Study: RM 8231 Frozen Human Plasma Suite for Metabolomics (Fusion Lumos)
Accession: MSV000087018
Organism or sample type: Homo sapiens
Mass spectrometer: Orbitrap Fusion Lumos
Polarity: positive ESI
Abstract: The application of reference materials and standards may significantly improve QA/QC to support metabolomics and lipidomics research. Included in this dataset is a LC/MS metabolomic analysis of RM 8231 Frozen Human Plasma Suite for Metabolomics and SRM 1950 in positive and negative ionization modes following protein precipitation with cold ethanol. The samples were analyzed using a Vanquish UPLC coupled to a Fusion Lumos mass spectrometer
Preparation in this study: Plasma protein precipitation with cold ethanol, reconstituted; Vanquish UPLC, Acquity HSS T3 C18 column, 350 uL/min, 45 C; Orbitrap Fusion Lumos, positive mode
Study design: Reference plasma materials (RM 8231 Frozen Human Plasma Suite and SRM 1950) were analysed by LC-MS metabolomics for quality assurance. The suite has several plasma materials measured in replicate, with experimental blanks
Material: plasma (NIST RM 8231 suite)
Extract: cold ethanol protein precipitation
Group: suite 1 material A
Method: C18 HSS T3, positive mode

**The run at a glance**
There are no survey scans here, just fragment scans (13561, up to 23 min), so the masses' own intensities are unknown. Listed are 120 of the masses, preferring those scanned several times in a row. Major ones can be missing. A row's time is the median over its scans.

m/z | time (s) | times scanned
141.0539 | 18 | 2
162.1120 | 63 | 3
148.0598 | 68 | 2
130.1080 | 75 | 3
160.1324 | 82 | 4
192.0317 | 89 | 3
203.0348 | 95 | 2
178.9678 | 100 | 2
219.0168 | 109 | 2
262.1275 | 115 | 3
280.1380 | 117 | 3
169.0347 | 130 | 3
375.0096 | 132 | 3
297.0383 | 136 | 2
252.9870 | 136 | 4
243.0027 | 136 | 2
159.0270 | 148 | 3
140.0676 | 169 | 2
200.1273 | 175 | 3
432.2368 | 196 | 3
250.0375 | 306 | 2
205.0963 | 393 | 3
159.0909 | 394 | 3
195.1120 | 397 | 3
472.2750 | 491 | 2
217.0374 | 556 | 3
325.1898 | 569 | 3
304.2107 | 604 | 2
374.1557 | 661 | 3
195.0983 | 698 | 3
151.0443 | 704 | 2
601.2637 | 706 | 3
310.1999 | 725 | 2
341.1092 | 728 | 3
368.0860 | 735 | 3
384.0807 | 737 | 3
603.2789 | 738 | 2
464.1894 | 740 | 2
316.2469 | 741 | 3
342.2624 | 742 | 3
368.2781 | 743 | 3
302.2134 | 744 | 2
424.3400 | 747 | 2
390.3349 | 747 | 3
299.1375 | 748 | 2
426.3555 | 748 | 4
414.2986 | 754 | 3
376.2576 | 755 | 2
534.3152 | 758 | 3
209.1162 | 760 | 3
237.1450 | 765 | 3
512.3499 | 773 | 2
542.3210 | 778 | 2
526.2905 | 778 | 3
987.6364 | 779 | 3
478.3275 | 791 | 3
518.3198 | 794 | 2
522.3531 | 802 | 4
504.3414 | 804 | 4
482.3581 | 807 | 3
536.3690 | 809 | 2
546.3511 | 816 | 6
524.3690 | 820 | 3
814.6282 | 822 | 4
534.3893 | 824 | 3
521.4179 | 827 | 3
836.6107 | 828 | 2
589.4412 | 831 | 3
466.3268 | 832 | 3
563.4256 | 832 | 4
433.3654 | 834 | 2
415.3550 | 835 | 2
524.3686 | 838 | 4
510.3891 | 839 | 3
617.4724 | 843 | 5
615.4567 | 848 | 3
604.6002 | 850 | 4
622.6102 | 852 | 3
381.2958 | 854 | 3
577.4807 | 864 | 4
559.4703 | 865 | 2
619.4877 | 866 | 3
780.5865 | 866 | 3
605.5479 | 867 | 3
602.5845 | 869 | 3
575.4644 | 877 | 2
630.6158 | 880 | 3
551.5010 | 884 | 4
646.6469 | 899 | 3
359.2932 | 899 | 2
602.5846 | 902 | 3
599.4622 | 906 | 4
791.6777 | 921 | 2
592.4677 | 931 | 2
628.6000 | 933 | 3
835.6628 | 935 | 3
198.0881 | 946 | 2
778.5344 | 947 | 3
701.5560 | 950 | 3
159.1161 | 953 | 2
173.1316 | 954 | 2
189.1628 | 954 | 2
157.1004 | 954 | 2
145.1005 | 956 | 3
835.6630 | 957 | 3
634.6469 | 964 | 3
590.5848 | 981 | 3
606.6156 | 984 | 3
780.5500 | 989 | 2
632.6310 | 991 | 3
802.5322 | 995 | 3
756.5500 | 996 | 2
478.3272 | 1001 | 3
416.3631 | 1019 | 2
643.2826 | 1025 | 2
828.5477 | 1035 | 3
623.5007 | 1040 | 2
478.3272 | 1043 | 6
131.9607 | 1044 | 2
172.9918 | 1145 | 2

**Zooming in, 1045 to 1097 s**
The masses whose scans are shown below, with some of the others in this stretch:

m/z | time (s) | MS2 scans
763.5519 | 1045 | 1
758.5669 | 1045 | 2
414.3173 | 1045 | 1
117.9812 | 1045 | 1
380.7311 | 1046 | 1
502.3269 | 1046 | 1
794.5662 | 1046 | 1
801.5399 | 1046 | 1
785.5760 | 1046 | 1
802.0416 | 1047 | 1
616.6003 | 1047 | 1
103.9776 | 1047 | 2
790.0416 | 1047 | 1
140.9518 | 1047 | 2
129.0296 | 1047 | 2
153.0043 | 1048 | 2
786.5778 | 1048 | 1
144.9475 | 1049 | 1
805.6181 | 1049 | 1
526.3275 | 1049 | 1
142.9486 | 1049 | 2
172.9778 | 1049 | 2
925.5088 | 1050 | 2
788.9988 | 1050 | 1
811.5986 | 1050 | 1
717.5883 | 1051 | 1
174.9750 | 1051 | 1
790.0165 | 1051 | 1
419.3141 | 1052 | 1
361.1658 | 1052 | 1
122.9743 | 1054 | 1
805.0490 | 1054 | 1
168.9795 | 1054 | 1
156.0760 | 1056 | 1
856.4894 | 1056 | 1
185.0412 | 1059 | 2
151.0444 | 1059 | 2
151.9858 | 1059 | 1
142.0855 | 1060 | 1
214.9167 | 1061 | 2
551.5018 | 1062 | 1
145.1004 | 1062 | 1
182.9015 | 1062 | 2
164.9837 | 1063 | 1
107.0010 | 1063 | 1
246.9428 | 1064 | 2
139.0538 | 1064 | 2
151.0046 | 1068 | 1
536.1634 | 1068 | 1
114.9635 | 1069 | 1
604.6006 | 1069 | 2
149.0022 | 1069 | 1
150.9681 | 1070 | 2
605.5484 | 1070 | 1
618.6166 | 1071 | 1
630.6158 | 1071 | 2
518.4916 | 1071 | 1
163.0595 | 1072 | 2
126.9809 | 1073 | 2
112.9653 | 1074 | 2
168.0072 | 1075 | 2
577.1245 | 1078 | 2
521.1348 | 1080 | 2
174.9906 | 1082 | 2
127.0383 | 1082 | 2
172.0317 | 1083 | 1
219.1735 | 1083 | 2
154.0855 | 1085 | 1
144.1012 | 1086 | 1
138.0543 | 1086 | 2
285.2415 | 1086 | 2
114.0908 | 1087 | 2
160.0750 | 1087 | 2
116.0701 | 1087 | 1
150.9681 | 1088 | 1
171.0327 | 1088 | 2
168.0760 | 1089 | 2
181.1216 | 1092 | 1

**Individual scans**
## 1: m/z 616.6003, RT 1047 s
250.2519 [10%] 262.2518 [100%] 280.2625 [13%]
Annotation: The ion is C41H78NO2+. Confidence 0.99. Class: Fatty Acyls.
Peaks:
- 250.2519 C17H32N+
- 262.2518 C18H32N+
- 280.2625 C18H34NO+

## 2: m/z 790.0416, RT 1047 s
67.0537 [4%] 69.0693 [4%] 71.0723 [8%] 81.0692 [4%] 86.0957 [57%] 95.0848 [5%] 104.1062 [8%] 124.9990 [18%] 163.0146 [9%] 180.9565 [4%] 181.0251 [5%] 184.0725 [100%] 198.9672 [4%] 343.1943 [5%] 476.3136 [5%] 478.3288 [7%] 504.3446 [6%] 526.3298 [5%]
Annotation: Small ions: 104.1062 C5H14NO+, 95.0848 C7H11+, 86.0957 C5H12N+. No confident formula. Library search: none.

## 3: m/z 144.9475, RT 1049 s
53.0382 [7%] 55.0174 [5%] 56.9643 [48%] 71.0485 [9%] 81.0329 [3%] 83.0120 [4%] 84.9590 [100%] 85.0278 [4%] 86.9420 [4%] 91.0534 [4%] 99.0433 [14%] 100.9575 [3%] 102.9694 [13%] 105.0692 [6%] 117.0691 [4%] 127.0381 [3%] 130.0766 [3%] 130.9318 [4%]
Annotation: No confident formula. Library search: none.

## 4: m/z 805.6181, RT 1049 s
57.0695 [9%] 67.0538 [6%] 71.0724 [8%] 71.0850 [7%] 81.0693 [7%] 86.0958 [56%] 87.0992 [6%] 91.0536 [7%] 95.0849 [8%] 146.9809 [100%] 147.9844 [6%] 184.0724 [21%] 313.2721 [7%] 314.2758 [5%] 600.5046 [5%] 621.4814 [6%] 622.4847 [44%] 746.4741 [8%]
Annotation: Small ions: 95.0849 C7H11+, 91.0536 C7H7+, 86.0958 C5H12N+, 81.0693 C6H9+, 71.0850 C5H11+, 67.0538 C5H7+, 57.0695 C4H9+. No confident formula. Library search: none.

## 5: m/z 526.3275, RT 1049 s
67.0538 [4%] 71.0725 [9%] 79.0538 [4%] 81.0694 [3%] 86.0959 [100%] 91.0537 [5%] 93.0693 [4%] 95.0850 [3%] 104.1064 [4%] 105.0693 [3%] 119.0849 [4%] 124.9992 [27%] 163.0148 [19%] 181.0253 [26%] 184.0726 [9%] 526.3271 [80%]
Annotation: Formula candidates: C28H49NO6P+, score 0.51. Top candidate: [M+H]+ of C28H48NO6P. Assuming C28H49NO6P+: fragments: 184.0726 C5H15NO4P+, 181.0253 C5H10O5P+, 163.0148 C5H8O4P+, 124.9992 C2H6O4P+, 119.0849 C9H11+, 104.1064 C5H14NO+, 91.0537 C7H7+, 86.0959 C5H12N+. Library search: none.

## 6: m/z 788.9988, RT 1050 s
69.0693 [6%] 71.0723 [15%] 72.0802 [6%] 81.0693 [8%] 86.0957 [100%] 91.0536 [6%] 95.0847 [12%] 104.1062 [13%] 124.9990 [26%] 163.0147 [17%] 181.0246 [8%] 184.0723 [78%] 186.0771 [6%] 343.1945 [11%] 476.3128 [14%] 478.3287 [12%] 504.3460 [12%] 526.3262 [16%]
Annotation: Small ions: 104.1062 C5H14NO+, 95.0847 C7H11+, 91.0536 C7H7+, 86.0957 C5H12N+, 81.0693 C6H9+, 72.0802 C4H10N+, 69.0693 C5H9+. No confident formula. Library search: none.

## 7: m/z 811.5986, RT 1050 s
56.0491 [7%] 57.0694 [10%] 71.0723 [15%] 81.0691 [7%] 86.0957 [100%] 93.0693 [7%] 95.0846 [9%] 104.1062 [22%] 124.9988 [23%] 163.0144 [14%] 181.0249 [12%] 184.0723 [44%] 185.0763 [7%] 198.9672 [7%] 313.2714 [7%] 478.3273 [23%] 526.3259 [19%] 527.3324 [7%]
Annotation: Small ions: 104.1062 C5H14NO+, 95.0846 C7H11+, 93.0693 C7H9+, 86.0957 C5H12N+, 81.0691 C6H9+, 57.0694 C4H9+, 56.0491 C3H6N+. Commonly read as 104.1062 (choline), though other structures fit. No confident formula. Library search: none.

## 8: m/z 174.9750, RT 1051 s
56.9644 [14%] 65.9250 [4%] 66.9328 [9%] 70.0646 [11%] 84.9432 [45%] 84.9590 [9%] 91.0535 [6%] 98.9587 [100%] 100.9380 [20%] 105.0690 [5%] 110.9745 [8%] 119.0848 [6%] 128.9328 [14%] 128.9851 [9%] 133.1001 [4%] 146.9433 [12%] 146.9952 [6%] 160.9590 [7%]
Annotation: Reads as inorganic or metal-containing ion. Confidence 0.80.

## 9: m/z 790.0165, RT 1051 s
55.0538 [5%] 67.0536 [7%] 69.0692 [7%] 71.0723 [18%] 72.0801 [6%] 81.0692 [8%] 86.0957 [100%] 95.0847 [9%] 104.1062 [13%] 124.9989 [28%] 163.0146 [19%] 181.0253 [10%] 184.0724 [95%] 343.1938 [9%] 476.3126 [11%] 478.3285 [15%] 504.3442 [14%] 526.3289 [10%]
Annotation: Small ions: 104.1062 C5H14NO+, 95.0847 C7H11+, 86.0957 C5H12N+, 81.0692 C6H9+, 72.0801 C4H10N+, 69.0692 C5H9+, 67.0536 C5H7+, 55.0538 C4H7+. No confident formula. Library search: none.

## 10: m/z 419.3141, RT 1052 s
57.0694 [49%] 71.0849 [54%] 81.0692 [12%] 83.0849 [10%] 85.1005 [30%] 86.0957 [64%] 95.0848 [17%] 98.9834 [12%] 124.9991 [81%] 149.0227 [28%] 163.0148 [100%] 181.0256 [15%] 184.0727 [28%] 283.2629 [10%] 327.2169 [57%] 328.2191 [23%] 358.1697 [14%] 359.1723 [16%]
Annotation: Small ions: 95.0848 C7H11+, 86.0957 C5H12N+, 85.1005 C6H13+, 83.0849 C6H11+, 81.0692 C6H9+, 71.0849 C5H11+, 57.0694 C4H9+. No confident formula. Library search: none.

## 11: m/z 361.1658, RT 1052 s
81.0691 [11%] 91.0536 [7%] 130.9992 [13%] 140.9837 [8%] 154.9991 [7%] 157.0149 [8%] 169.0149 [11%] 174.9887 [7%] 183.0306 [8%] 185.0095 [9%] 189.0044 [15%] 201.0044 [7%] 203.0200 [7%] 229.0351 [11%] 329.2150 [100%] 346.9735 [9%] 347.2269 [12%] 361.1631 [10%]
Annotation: Ion formula probably C24H22N2Na+. Another ion of the same compound would help confirm this. Some main peaks are unassigned, so the spectrum may be mixed.

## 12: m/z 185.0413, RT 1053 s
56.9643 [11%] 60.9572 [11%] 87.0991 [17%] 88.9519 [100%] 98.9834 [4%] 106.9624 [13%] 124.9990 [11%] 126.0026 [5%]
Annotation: Ion formula probably C6H10NaO5+. The call may need more than this one scan. Some main peaks are unassigned, so the spectrum may be mixed.

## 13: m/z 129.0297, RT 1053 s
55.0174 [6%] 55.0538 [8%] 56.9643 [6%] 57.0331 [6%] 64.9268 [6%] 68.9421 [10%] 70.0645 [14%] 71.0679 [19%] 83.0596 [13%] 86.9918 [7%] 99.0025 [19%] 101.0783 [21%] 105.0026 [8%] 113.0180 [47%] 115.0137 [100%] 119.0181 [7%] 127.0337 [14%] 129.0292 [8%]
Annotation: Likely magnesium adduct ion: MgC6H5N2+. Confidence 0.91.

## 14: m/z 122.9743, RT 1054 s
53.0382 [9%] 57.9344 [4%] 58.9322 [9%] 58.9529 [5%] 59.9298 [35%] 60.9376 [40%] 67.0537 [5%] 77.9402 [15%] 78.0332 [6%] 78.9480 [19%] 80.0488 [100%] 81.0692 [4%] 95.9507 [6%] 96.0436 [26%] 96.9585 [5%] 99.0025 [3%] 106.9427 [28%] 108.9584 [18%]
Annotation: No confident formula. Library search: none.

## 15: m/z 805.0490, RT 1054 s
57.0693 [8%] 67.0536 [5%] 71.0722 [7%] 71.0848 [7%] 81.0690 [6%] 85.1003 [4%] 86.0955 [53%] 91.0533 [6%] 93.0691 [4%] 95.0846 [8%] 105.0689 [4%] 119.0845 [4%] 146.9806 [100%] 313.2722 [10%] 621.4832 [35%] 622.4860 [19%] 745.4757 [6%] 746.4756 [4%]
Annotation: Small ions: 95.0846 C7H11+, 91.0533 C7H7+, 86.0955 C5H12N+, 81.0690 C6H9+, 71.0848 C5H11+, 67.0536 C5H7+, 57.0693 C4H9+. Commonly read as 86.0955 (leucine or isoleucine immonium), though other structures fit. No confident formula. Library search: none.

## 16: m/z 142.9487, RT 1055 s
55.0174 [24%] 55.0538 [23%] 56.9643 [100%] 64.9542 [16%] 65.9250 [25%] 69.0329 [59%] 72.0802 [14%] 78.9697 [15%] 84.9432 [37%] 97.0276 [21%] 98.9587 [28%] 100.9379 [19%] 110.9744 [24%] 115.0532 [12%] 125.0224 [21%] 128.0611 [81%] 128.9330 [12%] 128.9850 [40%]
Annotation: Precursor loses C2H2O to 100.9379, CO2 to 98.9587. No confident formula. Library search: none.

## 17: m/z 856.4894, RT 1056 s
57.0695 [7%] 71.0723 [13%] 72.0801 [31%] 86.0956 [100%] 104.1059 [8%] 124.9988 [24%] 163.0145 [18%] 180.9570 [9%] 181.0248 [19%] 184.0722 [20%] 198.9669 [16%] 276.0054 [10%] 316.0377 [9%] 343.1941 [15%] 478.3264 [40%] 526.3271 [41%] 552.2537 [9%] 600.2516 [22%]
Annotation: Small ions: 104.1059 C5H14NO+, 86.0956 C5H12N+, 72.0801 C4H10N+, 57.0695 C4H9+. No confident formula. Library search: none.

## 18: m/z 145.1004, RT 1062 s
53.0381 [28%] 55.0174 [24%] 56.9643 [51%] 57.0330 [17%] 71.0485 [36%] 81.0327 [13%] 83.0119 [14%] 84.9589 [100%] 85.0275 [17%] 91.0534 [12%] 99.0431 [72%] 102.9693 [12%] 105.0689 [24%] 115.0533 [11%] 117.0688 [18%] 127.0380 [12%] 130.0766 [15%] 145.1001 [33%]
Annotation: The ion is C11H13+. Some main peaks are unassigned, so the spectrum may be mixed.

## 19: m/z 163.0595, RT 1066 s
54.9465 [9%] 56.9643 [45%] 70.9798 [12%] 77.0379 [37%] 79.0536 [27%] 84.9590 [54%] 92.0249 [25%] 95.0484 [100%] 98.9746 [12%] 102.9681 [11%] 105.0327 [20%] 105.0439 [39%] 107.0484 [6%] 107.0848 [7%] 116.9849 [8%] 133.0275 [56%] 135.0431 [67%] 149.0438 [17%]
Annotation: Ion formula probably C6H11O5+.

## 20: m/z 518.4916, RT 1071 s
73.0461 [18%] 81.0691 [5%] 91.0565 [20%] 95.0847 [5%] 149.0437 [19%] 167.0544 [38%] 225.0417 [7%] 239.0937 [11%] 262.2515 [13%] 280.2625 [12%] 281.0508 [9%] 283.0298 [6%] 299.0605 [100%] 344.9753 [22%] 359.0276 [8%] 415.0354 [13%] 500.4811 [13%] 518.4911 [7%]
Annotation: Reads as siloxane background ion. Confidence 0.95.

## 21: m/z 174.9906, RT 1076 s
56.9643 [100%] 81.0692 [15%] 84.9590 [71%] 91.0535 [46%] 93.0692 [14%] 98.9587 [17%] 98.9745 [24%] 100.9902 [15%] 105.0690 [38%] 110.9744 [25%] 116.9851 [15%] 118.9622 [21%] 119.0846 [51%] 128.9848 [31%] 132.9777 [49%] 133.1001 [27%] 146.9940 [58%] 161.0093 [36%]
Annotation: Precursor loses CH2O2 to 128.9848, CH2O2 + H2O to 110.9744, C2H2O3 to 100.9902. No confident formula. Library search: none.

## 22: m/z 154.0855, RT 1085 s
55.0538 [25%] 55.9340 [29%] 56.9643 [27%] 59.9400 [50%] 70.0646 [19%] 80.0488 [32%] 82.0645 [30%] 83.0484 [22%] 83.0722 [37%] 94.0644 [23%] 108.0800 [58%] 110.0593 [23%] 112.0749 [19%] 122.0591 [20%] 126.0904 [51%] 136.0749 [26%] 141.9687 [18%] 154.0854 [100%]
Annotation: The ion is C8H12NO2+. Confidence 0.99.
Peaks:
- 55.0538 C4H7+
- 70.0646 C4H8N+
- 80.0488 C5H6N+
- 82.0645 C5H8N+
- 83.0484 C5H7O+
- 94.0644 C6H8N+
- 108.0800 C7H10N+
- 110.0593 C6H8NO+
- 112.0749 C6H10NO+
- 122.0591 C7H8NO+
- 126.0904 C7H12NO+
- 136.0749 C8H10NO+
- 154.0854 C8H12NO2+ (precursor)

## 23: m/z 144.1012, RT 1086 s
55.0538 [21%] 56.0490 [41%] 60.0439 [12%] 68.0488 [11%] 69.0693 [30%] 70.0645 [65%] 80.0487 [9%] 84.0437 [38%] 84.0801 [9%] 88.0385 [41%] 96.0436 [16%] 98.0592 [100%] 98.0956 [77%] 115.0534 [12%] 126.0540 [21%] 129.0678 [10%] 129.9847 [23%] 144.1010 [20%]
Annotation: The ion is C7H14NO2+. Confidence 0.99.
Peaks:
- 55.0538 C4H7+
- 56.0490 C3H6N+
- 60.0439 C2H6NO+
- 68.0488 C4H6N+
- 69.0693 C5H9+
- 70.0645 C4H8N+
- 80.0487 C5H6N+
- 84.0437 C4H6NO+
- 84.0801 C5H10N+
- 88.0385 C3H6NO2+
- 96.0436 C5H6NO+
- 98.0592 C5H8NO+
- 98.0956 C6H12N+
- 144.1010 C7H14NO2+ (precursor)

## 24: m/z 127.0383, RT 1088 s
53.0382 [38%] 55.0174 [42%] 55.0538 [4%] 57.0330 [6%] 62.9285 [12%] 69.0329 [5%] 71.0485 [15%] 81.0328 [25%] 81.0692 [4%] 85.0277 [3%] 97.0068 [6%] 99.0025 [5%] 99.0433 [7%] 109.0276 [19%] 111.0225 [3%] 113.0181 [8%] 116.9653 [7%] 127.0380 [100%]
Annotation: The ion is C6H7O3+. Confidence 0.99.
Peaks:
- 53.0382 C4H5+
- 55.0174 C3H3O+
- 55.0538 C4H7+
- 57.0330 C3H5O+
- 69.0329 C4H5O+
- 71.0485 C4H7O+
- 81.0328 C5H5O+
- 85.0277 C4H5O2+
- 99.0433 C5H7O2+
- 109.0276 C6H5O2+
- 127.0380 C6H7O3+ (precursor)

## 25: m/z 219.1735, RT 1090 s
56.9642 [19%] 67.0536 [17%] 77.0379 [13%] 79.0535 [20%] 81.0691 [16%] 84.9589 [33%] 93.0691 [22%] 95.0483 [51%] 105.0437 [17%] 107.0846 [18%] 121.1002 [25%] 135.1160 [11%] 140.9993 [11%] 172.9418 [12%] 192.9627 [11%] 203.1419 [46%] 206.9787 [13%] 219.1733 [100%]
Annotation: The ion is C15H23O+. Confidence 1.00.
Peaks:
- 67.0536 C5H7+
- 77.0379 C6H5+
- 79.0535 C6H7+
- 81.0691 C6H9+
- 93.0691 C7H9+
- 95.0483 C6H7O+
- 107.0846 C8H11+
- 121.1002 C9H13+
- 135.1160 C10H15+
- 203.1419 C14H19O+
- 219.1733 C15H23O+ (precursor)
Candidates for C15H24O2 [M+H-H2O]+, with the chance of each:
- 3,5-Di-tert-butyl-4-hydroxybenzyl alcohol, CC(C)(C)c1cc(CO)cc(C(C)(C)C)c1O 0.28
- not listed 0.72

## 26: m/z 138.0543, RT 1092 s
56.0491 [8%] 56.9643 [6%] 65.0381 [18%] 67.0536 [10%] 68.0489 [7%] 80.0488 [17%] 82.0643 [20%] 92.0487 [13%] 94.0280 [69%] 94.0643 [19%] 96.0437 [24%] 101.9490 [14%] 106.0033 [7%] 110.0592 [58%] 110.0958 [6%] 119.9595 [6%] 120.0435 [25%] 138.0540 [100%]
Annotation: The ion is C7H8NO2+. Confidence 1.00.
Peaks:
- 56.0491 C3H6N+
- 65.0381 C5H5+
- 67.0536 C5H7+
- 68.0489 C4H6N+
- 80.0488 C5H6N+
- 82.0643 C5H8N+
- 92.0487 C6H6N+
- 94.0280 C5H4NO+
- 94.0643 C6H8N+
- 96.0437 C5H6NO+
- 110.0592 C6H8NO+
- 120.0435 C7H6NO+
- 138.0540 C7H8NO2+ (precursor)

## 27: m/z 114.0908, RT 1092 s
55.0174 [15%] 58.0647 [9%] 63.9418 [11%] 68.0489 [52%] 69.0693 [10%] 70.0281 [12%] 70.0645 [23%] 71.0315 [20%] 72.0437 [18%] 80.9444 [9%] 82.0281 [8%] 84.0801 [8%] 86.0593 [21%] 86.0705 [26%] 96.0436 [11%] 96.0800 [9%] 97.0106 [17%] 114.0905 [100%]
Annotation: Likely formula C6H11NO ([M+H]+, ion C6H12NO+). Confidence 0.71.
Peaks:
- 55.0174 C3H3O+
- 58.0647 C3H8N+
- 68.0489 C4H6N+
- 69.0693 C5H9+
- 70.0281 C3H4NO+
- 70.0645 C4H8N+
- 72.0437 C3H6NO+
- 84.0801 C5H10N+
- 86.0593 C4H8NO+
- 96.0800 C6H10N+
- 114.0905 C6H12NO+ (precursor)
Candidates for C6H11NO [M+H]+, with the chance of each:
- Caprolactam, OC1=NCCCCC1 0.33
- 2-imino-4-methylpentanal, CC(C)CC(=N)C=O 0.05
- 2-iminohexanal, CCCCC(=N)C=O 0.05
- not listed 0.57

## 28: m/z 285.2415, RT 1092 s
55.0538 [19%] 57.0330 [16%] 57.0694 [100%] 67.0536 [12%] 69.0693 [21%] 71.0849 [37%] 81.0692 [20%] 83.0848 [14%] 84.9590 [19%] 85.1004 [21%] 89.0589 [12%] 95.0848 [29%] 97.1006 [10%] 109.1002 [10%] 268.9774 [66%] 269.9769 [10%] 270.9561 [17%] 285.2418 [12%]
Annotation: The ion is C17H33O3+. Confidence 0.99.
Peaks:
- 55.0538 C4H7+
- 57.0330 C3H5O+
- 57.0694 C4H9+
- 67.0536 C5H7+
- 69.0693 C5H9+
- 71.0849 C5H11+
- 81.0692 C6H9+
- 83.0848 C6H11+
- 85.1004 C6H13+
- 95.0848 C7H11+
- 97.1006 C7H13+
- 109.1002 C8H13+
- 285.2418 C17H33O3+ (precursor)

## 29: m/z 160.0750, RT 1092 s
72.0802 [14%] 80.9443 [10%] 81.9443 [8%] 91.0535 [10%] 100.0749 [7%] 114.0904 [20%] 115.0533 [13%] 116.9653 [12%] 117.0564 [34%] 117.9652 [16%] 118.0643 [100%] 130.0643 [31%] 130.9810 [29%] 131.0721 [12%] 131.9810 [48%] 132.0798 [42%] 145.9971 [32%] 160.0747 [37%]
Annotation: [M+H]+ of C10H9NO; best candidate, uncertain: Indole-3-acetaldehyde, O=CCc1c[nH]c2ccccc12. Confidence 0.53. Class: Indoles and derivatives.
Peaks:
- 91.0535 C7H7+
- 115.0533 C9H7+
- 117.0564 C8H7N+•
- 118.0643 C8H8N+
- 130.0643 C9H8N+
- 131.0721 C9H9N+•
- 132.0798 C9H10N+
- 160.0747 C10H10NO+ (precursor)
Candidates for C10H9NO [M+H]+, with the chance of each:
- Indole-3-acetaldehyde, O=CCc1c[nH]c2ccccc12 0.53
- not listed 0.47

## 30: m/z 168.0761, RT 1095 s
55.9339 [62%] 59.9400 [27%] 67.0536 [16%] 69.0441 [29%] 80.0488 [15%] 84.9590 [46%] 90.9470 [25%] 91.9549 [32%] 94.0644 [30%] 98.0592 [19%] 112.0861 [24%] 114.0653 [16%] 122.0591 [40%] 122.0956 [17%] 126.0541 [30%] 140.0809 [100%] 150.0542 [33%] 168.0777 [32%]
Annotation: Ion formula probably C7H10N3O2+. A better scan would help confirm this.

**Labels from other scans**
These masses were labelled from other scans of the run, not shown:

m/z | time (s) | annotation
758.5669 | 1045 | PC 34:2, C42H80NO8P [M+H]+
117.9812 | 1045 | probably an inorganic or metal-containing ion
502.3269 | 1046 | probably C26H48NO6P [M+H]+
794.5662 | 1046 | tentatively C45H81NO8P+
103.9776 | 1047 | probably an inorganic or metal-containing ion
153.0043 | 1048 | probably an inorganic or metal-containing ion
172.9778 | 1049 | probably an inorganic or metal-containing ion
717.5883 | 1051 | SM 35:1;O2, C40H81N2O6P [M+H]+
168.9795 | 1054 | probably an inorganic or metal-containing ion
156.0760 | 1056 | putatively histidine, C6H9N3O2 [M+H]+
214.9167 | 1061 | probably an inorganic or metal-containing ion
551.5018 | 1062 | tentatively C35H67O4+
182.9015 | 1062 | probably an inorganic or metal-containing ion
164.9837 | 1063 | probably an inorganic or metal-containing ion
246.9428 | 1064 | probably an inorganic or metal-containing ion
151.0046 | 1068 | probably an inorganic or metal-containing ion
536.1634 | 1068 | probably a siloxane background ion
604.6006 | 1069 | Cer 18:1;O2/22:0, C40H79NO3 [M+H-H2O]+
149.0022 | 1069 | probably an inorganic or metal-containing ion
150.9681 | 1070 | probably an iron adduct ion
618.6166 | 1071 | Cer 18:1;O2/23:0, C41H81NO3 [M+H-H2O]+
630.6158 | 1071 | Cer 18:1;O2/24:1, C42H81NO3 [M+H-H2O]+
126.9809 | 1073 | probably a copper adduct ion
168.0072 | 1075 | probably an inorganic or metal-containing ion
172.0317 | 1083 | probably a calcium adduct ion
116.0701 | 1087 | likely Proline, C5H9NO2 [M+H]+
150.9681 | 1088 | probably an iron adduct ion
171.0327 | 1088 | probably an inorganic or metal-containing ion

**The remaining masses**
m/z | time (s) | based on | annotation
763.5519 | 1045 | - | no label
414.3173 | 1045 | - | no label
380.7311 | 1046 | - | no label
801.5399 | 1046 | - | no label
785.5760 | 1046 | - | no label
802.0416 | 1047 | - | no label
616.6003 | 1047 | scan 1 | C41H78NO2+
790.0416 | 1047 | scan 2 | no label
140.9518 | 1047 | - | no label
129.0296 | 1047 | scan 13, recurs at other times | probably a magnesium adduct ion (perhaps background, or a peak's tail)
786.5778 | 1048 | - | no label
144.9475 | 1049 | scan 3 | no label
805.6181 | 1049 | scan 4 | no label
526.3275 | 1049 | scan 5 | no label
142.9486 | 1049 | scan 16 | no label
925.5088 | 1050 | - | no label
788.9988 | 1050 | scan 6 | no label
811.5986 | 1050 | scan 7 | no label
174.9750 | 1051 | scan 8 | probably an inorganic or metal-containing ion
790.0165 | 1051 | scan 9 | no label
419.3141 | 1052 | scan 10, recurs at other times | no label (perhaps background, or a peak's tail)
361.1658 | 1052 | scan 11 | tentatively C24H22N2Na+ (the spectrum may be mixed)
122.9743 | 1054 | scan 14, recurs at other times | no label (perhaps background, or a peak's tail)
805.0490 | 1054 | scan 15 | no label
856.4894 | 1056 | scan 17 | no label
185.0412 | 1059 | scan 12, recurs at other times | tentatively C6H10NaO5+ (the spectrum may be mixed) (perhaps background, or a peak's tail)
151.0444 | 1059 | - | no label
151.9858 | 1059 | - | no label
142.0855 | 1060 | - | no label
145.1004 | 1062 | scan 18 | probably C11H13+ (the spectrum may be mixed)
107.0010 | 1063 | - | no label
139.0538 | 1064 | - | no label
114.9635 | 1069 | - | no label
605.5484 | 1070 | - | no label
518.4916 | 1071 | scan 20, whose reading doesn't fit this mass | no label
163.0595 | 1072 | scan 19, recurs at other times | tentatively C6H11O5+ (perhaps background, or a peak's tail)
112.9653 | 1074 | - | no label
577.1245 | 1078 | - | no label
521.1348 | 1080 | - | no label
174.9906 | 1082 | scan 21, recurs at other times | no label (perhaps background, or a peak's tail)
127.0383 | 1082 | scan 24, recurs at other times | C6H7O3+ (perhaps background, or a peak's tail)
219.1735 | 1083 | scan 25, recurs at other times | C15H23O+ (perhaps background, or a peak's tail)
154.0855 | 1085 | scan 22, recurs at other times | C8H12NO2+ (perhaps background, or a peak's tail)
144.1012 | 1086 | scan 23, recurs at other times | C7H14NO2+ (perhaps background, or a peak's tail)
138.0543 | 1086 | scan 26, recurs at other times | C7H8NO2+ (perhaps background, or a peak's tail)
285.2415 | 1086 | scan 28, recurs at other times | C17H33O3+ (perhaps background, or a peak's tail)
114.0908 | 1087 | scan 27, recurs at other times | probably C6H11NO [M+H]+ (perhaps background, or a peak's tail)
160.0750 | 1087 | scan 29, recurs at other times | tentatively Indole-3-acetaldehyde, C10H9NO [M+H]+ (perhaps background, or a peak's tail)
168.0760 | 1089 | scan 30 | tentatively C7H10N3O2+
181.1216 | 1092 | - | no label